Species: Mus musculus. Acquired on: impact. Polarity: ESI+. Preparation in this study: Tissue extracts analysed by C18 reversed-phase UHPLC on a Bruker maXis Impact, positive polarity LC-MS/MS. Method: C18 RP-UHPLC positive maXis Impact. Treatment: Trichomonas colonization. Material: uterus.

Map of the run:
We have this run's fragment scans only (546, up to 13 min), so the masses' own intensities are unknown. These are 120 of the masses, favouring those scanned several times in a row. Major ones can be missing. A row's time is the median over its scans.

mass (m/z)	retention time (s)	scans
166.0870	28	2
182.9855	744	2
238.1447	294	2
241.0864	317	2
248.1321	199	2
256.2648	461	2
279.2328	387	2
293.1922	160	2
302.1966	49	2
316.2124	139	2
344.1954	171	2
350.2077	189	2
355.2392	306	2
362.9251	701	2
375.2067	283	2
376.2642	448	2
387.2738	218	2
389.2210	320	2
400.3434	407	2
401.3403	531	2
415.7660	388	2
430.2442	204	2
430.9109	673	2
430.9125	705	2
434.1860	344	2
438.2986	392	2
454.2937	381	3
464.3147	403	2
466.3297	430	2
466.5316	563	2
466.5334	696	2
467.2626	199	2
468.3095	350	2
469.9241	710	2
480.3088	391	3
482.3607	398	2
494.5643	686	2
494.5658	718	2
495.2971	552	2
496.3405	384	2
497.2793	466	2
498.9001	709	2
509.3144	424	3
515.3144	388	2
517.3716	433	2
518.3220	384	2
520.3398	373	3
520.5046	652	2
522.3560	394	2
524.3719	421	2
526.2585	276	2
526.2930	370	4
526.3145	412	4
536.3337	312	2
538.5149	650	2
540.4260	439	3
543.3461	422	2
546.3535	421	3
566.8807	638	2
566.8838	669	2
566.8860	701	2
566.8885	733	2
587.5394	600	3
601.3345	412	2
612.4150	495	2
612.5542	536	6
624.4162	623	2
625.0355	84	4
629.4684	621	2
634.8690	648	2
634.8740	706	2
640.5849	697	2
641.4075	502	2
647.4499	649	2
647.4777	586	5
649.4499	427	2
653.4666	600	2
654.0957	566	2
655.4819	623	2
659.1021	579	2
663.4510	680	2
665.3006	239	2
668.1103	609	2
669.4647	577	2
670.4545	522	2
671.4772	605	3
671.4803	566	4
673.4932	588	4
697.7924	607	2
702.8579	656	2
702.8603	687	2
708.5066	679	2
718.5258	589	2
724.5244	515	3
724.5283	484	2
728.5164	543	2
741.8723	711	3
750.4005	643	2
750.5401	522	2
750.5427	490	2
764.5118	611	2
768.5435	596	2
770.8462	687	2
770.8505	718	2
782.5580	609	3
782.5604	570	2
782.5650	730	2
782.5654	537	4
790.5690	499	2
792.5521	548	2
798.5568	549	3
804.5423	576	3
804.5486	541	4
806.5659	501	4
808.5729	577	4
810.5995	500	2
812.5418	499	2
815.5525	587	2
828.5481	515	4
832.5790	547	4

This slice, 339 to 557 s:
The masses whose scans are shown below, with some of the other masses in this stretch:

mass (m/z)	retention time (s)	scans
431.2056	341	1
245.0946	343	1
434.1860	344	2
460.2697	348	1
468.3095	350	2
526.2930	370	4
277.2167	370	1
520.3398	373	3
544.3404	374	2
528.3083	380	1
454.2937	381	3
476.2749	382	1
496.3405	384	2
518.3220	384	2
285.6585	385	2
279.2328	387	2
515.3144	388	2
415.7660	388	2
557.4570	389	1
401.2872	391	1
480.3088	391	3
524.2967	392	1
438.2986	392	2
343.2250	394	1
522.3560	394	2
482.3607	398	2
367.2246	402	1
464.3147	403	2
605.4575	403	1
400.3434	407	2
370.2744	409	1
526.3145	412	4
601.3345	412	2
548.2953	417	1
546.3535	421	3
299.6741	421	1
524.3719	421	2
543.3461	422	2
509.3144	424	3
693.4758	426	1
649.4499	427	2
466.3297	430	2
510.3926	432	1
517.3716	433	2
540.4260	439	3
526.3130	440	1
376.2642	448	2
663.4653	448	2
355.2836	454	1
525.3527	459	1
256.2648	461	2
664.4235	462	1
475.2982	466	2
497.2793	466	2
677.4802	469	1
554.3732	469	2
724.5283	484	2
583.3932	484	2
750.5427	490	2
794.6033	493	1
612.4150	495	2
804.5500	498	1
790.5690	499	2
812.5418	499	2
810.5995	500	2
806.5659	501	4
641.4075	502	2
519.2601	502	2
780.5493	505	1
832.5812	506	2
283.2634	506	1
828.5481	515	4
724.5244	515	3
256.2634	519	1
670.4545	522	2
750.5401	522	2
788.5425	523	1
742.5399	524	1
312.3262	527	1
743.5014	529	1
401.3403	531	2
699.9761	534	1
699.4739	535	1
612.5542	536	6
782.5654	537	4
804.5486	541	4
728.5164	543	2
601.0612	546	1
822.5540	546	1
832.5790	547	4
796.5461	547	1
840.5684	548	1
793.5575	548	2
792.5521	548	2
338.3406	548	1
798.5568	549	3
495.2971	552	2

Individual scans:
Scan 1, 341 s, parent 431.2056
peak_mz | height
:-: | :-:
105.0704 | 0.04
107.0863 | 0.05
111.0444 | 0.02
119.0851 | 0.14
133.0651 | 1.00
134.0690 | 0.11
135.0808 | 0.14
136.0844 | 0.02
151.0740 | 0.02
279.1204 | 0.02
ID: Ion formula probably C24H31O7+. Confidence 0.58.
Fragment ions:
- 105.0704 C8H9+
- 107.0863 C8H11+
- 119.0851 C9H11+
- 133.0651 C9H9O+
- 135.0808 C9H11O+

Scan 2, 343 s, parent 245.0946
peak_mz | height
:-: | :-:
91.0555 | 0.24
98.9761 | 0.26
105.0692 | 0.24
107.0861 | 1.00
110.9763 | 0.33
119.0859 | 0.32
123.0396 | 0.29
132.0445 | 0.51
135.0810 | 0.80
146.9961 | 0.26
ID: Small ions: 119.0859 C9H11+, 107.0861 C8H11+, 91.0555 C7H7+. Possible markers: 91.0555 (benzyl or tropylium).

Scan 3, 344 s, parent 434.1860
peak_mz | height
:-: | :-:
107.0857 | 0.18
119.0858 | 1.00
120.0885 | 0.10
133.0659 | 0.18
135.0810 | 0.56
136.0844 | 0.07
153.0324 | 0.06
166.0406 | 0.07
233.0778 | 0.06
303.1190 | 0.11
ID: Small ions: 119.0858 C9H11+, 107.0857 C8H11+.

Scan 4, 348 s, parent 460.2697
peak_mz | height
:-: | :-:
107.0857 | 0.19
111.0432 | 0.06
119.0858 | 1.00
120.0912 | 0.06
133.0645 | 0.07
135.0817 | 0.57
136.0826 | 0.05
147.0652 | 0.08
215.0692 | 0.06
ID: Small ions: 135.0817 C9H11O+, 119.0858 C9H11+, 107.0857 C8H11+.

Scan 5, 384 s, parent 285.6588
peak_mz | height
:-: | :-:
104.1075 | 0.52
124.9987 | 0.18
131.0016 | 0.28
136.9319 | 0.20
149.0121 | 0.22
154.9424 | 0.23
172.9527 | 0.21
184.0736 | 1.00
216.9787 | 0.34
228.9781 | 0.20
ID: Likely inorganic or metal-containing ion. A better scan would help confirm this. Confidence 0.72.

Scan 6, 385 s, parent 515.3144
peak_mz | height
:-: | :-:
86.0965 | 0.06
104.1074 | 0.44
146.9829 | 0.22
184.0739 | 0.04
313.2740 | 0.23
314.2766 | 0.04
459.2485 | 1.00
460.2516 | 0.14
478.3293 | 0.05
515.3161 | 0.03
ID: Small ions: 104.1074 C5H14NO+, 86.0965 C5H12N+. Possible markers: 104.1074 (choline).

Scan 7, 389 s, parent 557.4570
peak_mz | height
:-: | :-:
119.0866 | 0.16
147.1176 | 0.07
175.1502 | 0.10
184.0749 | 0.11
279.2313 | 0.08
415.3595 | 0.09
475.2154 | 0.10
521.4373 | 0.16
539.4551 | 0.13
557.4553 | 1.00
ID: Mass differences fit 2 H2O to 521.4373. Small ions: 147.1176 C11H15+, 119.0866 C9H11+.

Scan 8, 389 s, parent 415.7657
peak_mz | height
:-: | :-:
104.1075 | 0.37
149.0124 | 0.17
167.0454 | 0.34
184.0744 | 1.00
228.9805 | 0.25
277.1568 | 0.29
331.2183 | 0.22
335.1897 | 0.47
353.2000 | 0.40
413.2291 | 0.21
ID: Small ions: 104.1075 C5H14NO+. Possible markers: 104.1075 (choline).

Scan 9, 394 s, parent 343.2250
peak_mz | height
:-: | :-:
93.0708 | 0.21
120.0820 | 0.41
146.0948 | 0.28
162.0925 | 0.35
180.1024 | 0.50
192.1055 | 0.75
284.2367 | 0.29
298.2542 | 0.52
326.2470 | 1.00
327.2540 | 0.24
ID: Small ions: 120.0820 C8H10N+, 93.0708 C7H9+. Possible markers: 120.0820 (phenylalanine immonium).

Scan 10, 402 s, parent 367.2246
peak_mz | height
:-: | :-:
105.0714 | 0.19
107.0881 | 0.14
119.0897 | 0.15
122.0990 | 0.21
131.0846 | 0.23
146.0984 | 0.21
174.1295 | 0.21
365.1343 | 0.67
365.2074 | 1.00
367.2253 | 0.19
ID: Ion formula probably C22H32NaO3+.

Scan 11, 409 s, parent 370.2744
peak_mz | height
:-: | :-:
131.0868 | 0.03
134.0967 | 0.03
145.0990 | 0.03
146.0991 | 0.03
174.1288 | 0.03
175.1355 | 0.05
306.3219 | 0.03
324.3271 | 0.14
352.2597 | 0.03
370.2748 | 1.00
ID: Ion formula probably C24H36NO2+. A better scan would help confirm this.

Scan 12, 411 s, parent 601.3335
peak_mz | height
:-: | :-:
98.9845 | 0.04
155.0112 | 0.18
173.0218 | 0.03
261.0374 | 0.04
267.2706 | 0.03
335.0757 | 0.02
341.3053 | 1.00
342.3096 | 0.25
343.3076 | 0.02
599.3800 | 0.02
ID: Likely the lipid LPI 18:0 (C27H53O12P, [M+H]+). Confidence 0.78.
Fragment ions:
- 98.9845 H4O4P+
- 155.0112 C3H8O5P+
- 341.3053 C21H41O3+

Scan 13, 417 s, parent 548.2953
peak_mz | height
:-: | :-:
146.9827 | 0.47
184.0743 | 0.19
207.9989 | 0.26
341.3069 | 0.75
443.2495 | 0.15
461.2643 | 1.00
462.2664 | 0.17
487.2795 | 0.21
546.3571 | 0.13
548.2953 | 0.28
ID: Tentatively the lipid LPS 18:0 (C24H48NO9P, [M+Na]+). Confidence 0.65.
Fragment ions:
- 146.9827 C2H5NaO4P+
- 207.9989 C3H8NNaO6P+
- 341.3069 C21H41O3+
- 461.2643 C21H43NaO7P+
- 487.2795 C23H45NaO7P+
- 548.2953 C24H48NNaO9P+ (precursor)

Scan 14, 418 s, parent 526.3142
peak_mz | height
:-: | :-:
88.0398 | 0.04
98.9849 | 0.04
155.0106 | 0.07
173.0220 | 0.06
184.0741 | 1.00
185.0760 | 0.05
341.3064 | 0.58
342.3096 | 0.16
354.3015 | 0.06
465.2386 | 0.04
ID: Elutes with scan 13, and the two masses fit one molecule, C24H48NO9P, as [M+Na]+ there and [M+H]+ here. Tentatively the lipid LPS 18:0 (C24H48NO9P, [M+H]+). Confidence 0.57.
Fragment ions:
- 155.0106 C3H8O5P+
- 173.0220 C3H10O6P+
- 341.3064 C21H41O3+
- 354.3015 C21H40NO3+

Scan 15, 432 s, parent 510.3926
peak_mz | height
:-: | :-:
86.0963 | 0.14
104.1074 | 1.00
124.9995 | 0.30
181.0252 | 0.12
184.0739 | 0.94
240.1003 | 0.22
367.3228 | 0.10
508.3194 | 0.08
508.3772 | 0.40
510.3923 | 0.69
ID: Likely formula C26H56NO6P ([M+H]+, ion C26H57NO6P+). Confidence 0.97.
Fragment ions:
- 86.0963 C5H12N+
- 104.1074 C5H14NO+
- 124.9995 C2H6O4P+
- 240.1003 C8H19NO5P+
- 367.3228 C23H43O3+
- 510.3923 C26H57NO6P+ (precursor)

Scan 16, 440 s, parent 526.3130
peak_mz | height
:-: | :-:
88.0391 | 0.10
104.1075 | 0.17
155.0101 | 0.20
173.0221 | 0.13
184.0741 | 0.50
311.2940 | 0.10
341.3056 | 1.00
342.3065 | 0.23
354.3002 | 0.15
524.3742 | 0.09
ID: Tentatively the lipid LPS 18:0 (C24H48NO9P, [M+H]+). Confidence 0.56.
Fragment ions:
- 88.0391 C3H6NO2+
- 104.1075 C5H14NO+
- 155.0101 C3H8O5P+
- 173.0221 C3H10O6P+
- 311.2940 C20H39O2+
- 341.3056 C21H41O3+
- 354.3002 C21H40NO3+

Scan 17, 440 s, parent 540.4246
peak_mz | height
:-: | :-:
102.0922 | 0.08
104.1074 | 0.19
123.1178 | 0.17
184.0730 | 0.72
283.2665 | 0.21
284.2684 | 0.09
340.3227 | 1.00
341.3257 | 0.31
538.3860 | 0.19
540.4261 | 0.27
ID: Small ions: 123.1178 C9H15+, 104.1074 C5H14NO+, 102.0922 C5H12NO+. Possible markers: 104.1074 (choline).

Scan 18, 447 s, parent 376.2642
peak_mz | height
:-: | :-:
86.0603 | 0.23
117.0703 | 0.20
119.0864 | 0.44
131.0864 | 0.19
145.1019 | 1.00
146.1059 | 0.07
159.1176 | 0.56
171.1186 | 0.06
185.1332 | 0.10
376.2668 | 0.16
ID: Ion formula probably C26H34NO+. Confidence 0.58.
Fragment ions:
- 86.0603 C4H8NO+
- 117.0703 C9H9+
- 119.0864 C9H11+
- 131.0864 C10H11+
- 145.1019 C11H13+
- 159.1176 C12H15+
- 185.1332 C14H17+
- 376.2668 C26H34NO+ (precursor)

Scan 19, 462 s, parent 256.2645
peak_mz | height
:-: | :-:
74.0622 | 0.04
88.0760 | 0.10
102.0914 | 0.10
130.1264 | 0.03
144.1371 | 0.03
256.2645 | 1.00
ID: Tentatively Palmitamide, CCCCCCCCCCCCCCCC(N)=O or a related isomer (C16H33NO, [M+H]+). Confidence 0.59.
Fragment ions:
- 88.0760 C4H10NO+
- 102.0914 C5H12NO+
- 256.2645 C16H34NO+ (precursor)

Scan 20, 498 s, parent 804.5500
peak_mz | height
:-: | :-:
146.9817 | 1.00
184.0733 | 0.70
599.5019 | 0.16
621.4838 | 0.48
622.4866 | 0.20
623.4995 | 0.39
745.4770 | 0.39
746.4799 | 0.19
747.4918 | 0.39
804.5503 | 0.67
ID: Tentatively the lipid PC 36:4 (C44H80NO8P, [M+Na]+). Confidence 0.60.
Fragment ions:
- 146.9817 C2H5NaO4P+
- 599.5019 C37H68NaO4+
- 745.4770 C41H71NaO8P+
- 804.5503 C44H80NNaO8P+ (precursor)

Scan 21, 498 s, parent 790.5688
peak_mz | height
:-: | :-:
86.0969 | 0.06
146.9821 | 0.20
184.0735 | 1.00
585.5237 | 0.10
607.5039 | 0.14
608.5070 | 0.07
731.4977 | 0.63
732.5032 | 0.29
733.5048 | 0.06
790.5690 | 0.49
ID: Ion formula probably C44H82NNaO7P+. Confidence 0.74.
Fragment ions:
- 86.0969 C5H12N+
- 146.9821 C2H5NaO4P+
- 731.4977 C41H73NaO7P+
- 790.5690 C44H82NNaO7P+ (precursor)

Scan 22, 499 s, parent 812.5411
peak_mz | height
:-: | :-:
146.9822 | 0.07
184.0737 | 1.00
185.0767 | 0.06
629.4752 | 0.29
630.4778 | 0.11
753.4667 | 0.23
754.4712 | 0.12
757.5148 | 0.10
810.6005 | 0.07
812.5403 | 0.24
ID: Ion formula probably C42H80NNaO10P+. Confidence 0.62.
Fragment ions:
- 146.9822 C2H5NaO4P+
- 753.4667 C39H71NaO10P+
- 812.5403 C42H80NNaO10P+ (precursor)

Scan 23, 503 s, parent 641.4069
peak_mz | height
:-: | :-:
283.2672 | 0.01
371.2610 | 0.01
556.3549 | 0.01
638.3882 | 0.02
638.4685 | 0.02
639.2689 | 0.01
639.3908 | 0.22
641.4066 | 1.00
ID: Ion formula probably C36H58NaO8+. A better scan would help confirm this.

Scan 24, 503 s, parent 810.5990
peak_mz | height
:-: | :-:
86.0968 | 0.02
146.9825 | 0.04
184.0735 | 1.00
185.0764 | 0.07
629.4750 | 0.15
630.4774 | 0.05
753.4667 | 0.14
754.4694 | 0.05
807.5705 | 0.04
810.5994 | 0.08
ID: Likely the lipid PC 38:4 (C46H84NO8P, [M+H]+). A better scan would help confirm this. Confidence 0.76.

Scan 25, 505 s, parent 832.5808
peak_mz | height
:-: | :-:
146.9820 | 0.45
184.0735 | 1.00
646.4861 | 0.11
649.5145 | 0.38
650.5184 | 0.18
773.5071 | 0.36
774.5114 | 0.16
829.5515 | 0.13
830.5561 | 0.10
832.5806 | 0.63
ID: Ion formula probably C46H84NNaO8P+. Confidence 0.61.
Fragment ions:
- 146.9820 C2H5NaO4P+
- 646.4861 C35H69NO7P+
- 832.5806 C46H84NNaO8P+ (precursor)

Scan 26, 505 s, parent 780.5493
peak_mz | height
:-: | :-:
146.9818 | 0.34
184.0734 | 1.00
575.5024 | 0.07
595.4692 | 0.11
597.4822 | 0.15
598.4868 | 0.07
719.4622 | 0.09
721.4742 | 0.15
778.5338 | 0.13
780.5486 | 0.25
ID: Ion formula probably C42H80NNaO8P+. Confidence 0.62.
Fragment ions:
- 146.9818 C2H5NaO4P+
- 780.5486 C42H80NNaO8P+ (precursor)

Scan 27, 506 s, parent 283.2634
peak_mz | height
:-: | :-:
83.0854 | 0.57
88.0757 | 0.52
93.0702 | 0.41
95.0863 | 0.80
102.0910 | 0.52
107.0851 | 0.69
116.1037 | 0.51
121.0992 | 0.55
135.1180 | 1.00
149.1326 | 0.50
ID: Likely formula C18H34O2 ([M+H]+, ion C18H35O2+). Confidence 0.82.
Fragment ions:
- 83.0854 C6H11+
- 93.0702 C7H9+
- 95.0863 C7H11+
- 107.0851 C8H11+
- 135.1180 C10H15+
- 149.1326 C11H17+

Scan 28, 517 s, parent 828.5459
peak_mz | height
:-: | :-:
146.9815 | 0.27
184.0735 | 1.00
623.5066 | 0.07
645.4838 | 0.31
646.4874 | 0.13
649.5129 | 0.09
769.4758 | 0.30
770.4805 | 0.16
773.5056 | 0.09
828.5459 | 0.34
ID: Mass differences fit C3H9N to 769.4758.

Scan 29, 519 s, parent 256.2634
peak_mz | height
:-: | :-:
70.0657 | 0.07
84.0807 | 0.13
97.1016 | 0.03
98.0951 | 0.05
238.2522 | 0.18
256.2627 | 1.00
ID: Likely formula C16H33NO ([M+H]+, ion C16H34NO+).

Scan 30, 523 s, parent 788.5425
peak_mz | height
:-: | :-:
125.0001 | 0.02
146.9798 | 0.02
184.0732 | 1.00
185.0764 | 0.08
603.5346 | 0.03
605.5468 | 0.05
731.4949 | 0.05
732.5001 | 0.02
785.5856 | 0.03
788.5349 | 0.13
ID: Likely the lipid PS 36:2 (C42H78NO10P, [M+H]+). Confidence 0.83.

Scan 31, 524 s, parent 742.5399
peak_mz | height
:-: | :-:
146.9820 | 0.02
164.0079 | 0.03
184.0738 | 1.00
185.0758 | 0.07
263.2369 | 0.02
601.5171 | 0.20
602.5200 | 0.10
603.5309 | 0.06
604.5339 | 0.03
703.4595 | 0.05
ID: Composition C41H77NO8P+; not identified further. A better scan would help confirm this. Confidence 0.97.

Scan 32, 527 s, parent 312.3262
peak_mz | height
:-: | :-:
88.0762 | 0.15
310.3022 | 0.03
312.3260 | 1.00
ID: Likely formula C20H41NO ([M+H]+, ion C20H42NO+). Confidence 0.70.
Fragment ions:
- 88.0762 C4H10NO+
- 312.3260 C20H42NO+ (precursor)

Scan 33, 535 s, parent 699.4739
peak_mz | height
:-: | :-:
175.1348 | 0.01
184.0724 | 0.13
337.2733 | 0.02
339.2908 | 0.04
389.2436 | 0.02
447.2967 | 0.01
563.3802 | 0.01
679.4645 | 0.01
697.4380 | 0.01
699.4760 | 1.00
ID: Ion formula probably C37H68N2O8P+. A better scan would help confirm this.

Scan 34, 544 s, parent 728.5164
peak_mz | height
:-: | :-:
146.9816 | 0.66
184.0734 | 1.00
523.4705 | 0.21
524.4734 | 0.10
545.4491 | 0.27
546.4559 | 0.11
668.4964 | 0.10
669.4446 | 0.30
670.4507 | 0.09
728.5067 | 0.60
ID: Mass differences fit C3H9N to 669.4446, C2H4O2 to 668.4964.

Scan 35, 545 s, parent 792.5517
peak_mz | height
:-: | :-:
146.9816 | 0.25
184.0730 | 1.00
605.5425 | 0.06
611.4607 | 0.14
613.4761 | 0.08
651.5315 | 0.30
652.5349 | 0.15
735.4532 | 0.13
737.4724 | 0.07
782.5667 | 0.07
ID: Ion formula probably C45H79NO8P+. Confidence 0.78. Likely class: Glycerophospholipids. A better scan would help confirm this.
Fragment ions:
- 611.4607 C39H64O3P+
- 613.4761 C39H66O3P+
- 652.5349 C42H70NO4+

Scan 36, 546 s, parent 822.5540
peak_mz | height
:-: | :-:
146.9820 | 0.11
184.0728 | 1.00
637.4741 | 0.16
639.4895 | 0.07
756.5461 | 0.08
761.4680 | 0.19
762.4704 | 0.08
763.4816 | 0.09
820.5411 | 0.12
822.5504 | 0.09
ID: Ion formula probably C44H80NNaO9P+. What was isolated is the M+2 isotope of that ion. Confidence 0.75.

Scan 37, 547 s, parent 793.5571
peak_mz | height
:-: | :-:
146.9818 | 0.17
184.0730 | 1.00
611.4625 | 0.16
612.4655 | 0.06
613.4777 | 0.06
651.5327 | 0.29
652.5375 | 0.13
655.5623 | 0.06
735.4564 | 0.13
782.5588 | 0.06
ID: Ion formula probably C45H79NO8P+. Confidence 0.85. Likely class: Glycerophospholipids. What was isolated is the M+1 isotope of that ion.

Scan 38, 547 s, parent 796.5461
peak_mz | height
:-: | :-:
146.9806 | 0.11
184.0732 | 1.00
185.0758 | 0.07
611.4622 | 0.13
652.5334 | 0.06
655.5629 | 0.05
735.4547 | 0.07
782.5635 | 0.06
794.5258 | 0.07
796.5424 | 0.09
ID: Ion formula probably C42H80NNaO9P+. Confidence 0.64.
Fragment ions:
- 146.9806 C3HNO6+•
- 611.4622 C39H64O3P+
- 655.5629 C41H76NaO4+
- 796.5424 C42H80NNaO9P+ (precursor)

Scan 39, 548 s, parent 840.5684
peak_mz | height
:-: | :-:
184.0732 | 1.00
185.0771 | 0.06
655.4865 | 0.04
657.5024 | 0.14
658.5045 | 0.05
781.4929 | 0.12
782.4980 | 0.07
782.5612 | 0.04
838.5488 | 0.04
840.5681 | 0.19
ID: Ion formula probably C44H84NNaO10P+. This ion alone may not settle the call. Confidence 0.51.
Fragment ions:
- 782.4980 C40H74NNaO10P+
- 840.5681 C44H84NNaO10P+ (precursor)

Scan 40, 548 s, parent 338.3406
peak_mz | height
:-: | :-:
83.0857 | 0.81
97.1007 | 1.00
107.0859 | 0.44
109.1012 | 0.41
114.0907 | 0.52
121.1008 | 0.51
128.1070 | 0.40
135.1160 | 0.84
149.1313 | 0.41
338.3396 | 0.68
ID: Small ions: 121.1008 C9H13+, 109.1012 C8H13+, 107.0859 C8H11+, 97.1007 C7H13+, 83.0857 C6H11+.

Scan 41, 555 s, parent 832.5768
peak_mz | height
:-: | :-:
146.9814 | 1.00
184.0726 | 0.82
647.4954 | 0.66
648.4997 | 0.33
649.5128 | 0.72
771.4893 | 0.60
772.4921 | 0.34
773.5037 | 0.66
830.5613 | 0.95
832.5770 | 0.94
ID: Ion formula probably C46H82NNaO8P+. What was isolated is the M+2 isotope of that ion. Confidence 0.50.

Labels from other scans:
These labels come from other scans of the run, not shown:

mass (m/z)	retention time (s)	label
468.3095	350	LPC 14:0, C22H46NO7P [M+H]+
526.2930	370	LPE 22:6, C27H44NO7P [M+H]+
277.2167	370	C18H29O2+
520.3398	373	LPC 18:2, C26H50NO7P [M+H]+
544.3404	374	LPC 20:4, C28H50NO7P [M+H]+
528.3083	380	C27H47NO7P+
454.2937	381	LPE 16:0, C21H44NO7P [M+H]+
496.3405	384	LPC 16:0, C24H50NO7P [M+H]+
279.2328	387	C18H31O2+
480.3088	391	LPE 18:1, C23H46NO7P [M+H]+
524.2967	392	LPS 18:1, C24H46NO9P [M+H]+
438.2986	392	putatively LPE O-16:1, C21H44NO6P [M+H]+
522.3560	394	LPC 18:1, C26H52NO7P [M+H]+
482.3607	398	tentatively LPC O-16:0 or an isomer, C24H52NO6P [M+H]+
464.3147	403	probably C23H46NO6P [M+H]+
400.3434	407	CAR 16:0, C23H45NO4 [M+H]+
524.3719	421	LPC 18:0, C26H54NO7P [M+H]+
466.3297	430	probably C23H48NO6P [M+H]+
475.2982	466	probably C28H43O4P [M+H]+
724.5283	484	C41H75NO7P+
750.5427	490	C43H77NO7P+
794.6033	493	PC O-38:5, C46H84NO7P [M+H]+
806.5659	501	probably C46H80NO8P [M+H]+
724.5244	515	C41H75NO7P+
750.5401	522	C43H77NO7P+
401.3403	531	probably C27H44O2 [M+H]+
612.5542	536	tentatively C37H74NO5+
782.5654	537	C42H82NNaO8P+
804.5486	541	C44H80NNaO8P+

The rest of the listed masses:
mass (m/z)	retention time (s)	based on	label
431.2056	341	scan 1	tentatively C24H31O7+
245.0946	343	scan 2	unassigned
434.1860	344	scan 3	unassigned
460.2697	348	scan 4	unassigned
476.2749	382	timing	probably [M+Na]+ of the molecule that gives 454.2937 (LPE 16:0)
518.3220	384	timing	probably [M+Na]+ of the molecule that gives 496.3405 (LPC 16:0)
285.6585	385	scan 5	probably an inorganic or metal-containing ion
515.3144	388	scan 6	unassigned
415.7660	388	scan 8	unassigned
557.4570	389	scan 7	unassigned
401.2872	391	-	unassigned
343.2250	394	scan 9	unassigned
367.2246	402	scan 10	tentatively C22H32NaO3+
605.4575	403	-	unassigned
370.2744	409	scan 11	tentatively C24H36NO2+
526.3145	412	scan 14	tentatively LPS 18:0, C24H48NO9P [M+H]+
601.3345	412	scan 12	likely LPI 18:0, C27H53O12P [M+H]+
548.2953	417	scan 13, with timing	probably [M+Na]+ of the molecule that gives 526.3145 (tentatively LPS 18:0)
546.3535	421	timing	probably [M+Na]+ of the molecule that gives 524.3719 (LPC 18:0)
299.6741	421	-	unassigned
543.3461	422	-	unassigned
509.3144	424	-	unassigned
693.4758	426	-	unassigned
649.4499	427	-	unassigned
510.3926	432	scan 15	probably C26H56NO6P [M+H]+
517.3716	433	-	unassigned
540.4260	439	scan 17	unassigned
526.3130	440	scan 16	tentatively LPS 18:0, C24H48NO9P [M+H]+
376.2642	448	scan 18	tentatively C26H34NO+
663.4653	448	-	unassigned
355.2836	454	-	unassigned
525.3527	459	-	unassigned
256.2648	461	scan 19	tentatively Palmitamide or an isomer, C16H33NO [M+H]+, usually a lab contaminant
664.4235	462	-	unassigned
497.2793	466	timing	probably [M+Na]+ of the molecule that gives 475.2982 (C28H43O4P)
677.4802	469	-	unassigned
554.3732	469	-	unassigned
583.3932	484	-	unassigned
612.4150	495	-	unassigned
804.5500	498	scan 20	tentatively PC 36:4, C44H80NO8P [M+Na]+
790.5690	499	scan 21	tentatively C44H82NNaO7P+
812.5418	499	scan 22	tentatively C42H80NNaO10P+
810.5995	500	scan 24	likely PC 38:4, C46H84NO8P [M+H]+
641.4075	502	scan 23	tentatively C36H58NaO8+
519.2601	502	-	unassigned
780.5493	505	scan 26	tentatively C42H80NNaO8P+
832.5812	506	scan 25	tentatively C46H84NNaO8P+
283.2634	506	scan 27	probably C18H34O2 [M+H]+
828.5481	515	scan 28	unassigned
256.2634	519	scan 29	probably C16H33NO [M+H]+
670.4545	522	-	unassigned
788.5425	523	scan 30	likely PS 36:2, C42H78NO10P [M+H]+
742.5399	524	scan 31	probably C41H77NO8P+
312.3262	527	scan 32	probably C20H41NO [M+H]+
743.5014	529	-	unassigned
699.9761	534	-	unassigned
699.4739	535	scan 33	tentatively C37H68N2O8P+
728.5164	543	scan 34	unassigned
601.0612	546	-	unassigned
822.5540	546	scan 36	perhaps an isotope peak of C44H80NNaO9P+
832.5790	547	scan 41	perhaps an isotope peak of C46H82NNaO8P+
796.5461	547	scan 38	tentatively C42H80NNaO9P+
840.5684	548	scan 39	tentatively C44H84NNaO10P+
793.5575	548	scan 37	perhaps an isotope peak of C45H79NO8P+
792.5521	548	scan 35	tentatively C45H79NO8P+
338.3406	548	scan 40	unassigned
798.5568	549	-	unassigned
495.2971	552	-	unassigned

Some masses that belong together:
- At 381 s, 2 masses probably come from one molecule, LPE 16:0 (C21H44NO7P): 454.2937 [M+H]+ and 476.2749 [M+Na]+.
- At 384 s, 2 masses probably come from one molecule, LPC 16:0 (C24H50NO7P): 496.3405 [M+H]+ and 518.3220 [M+Na]+.
- At 412 s, 2 masses probably come from one molecule, tentatively LPS 18:0 (C24H48NO9P): 526.3145 [M+H]+ and 548.2953 [M+Na]+.
- At 421 s, 2 masses probably come from one molecule, LPC 18:0 (C26H54NO7P): 524.3719 [M+H]+ and 546.3535 [M+Na]+.
- At 466 s, 2 masses probably come from one molecule, C28H43O4P: 475.2982 [M+H]+ and 497.2793 [M+Na]+.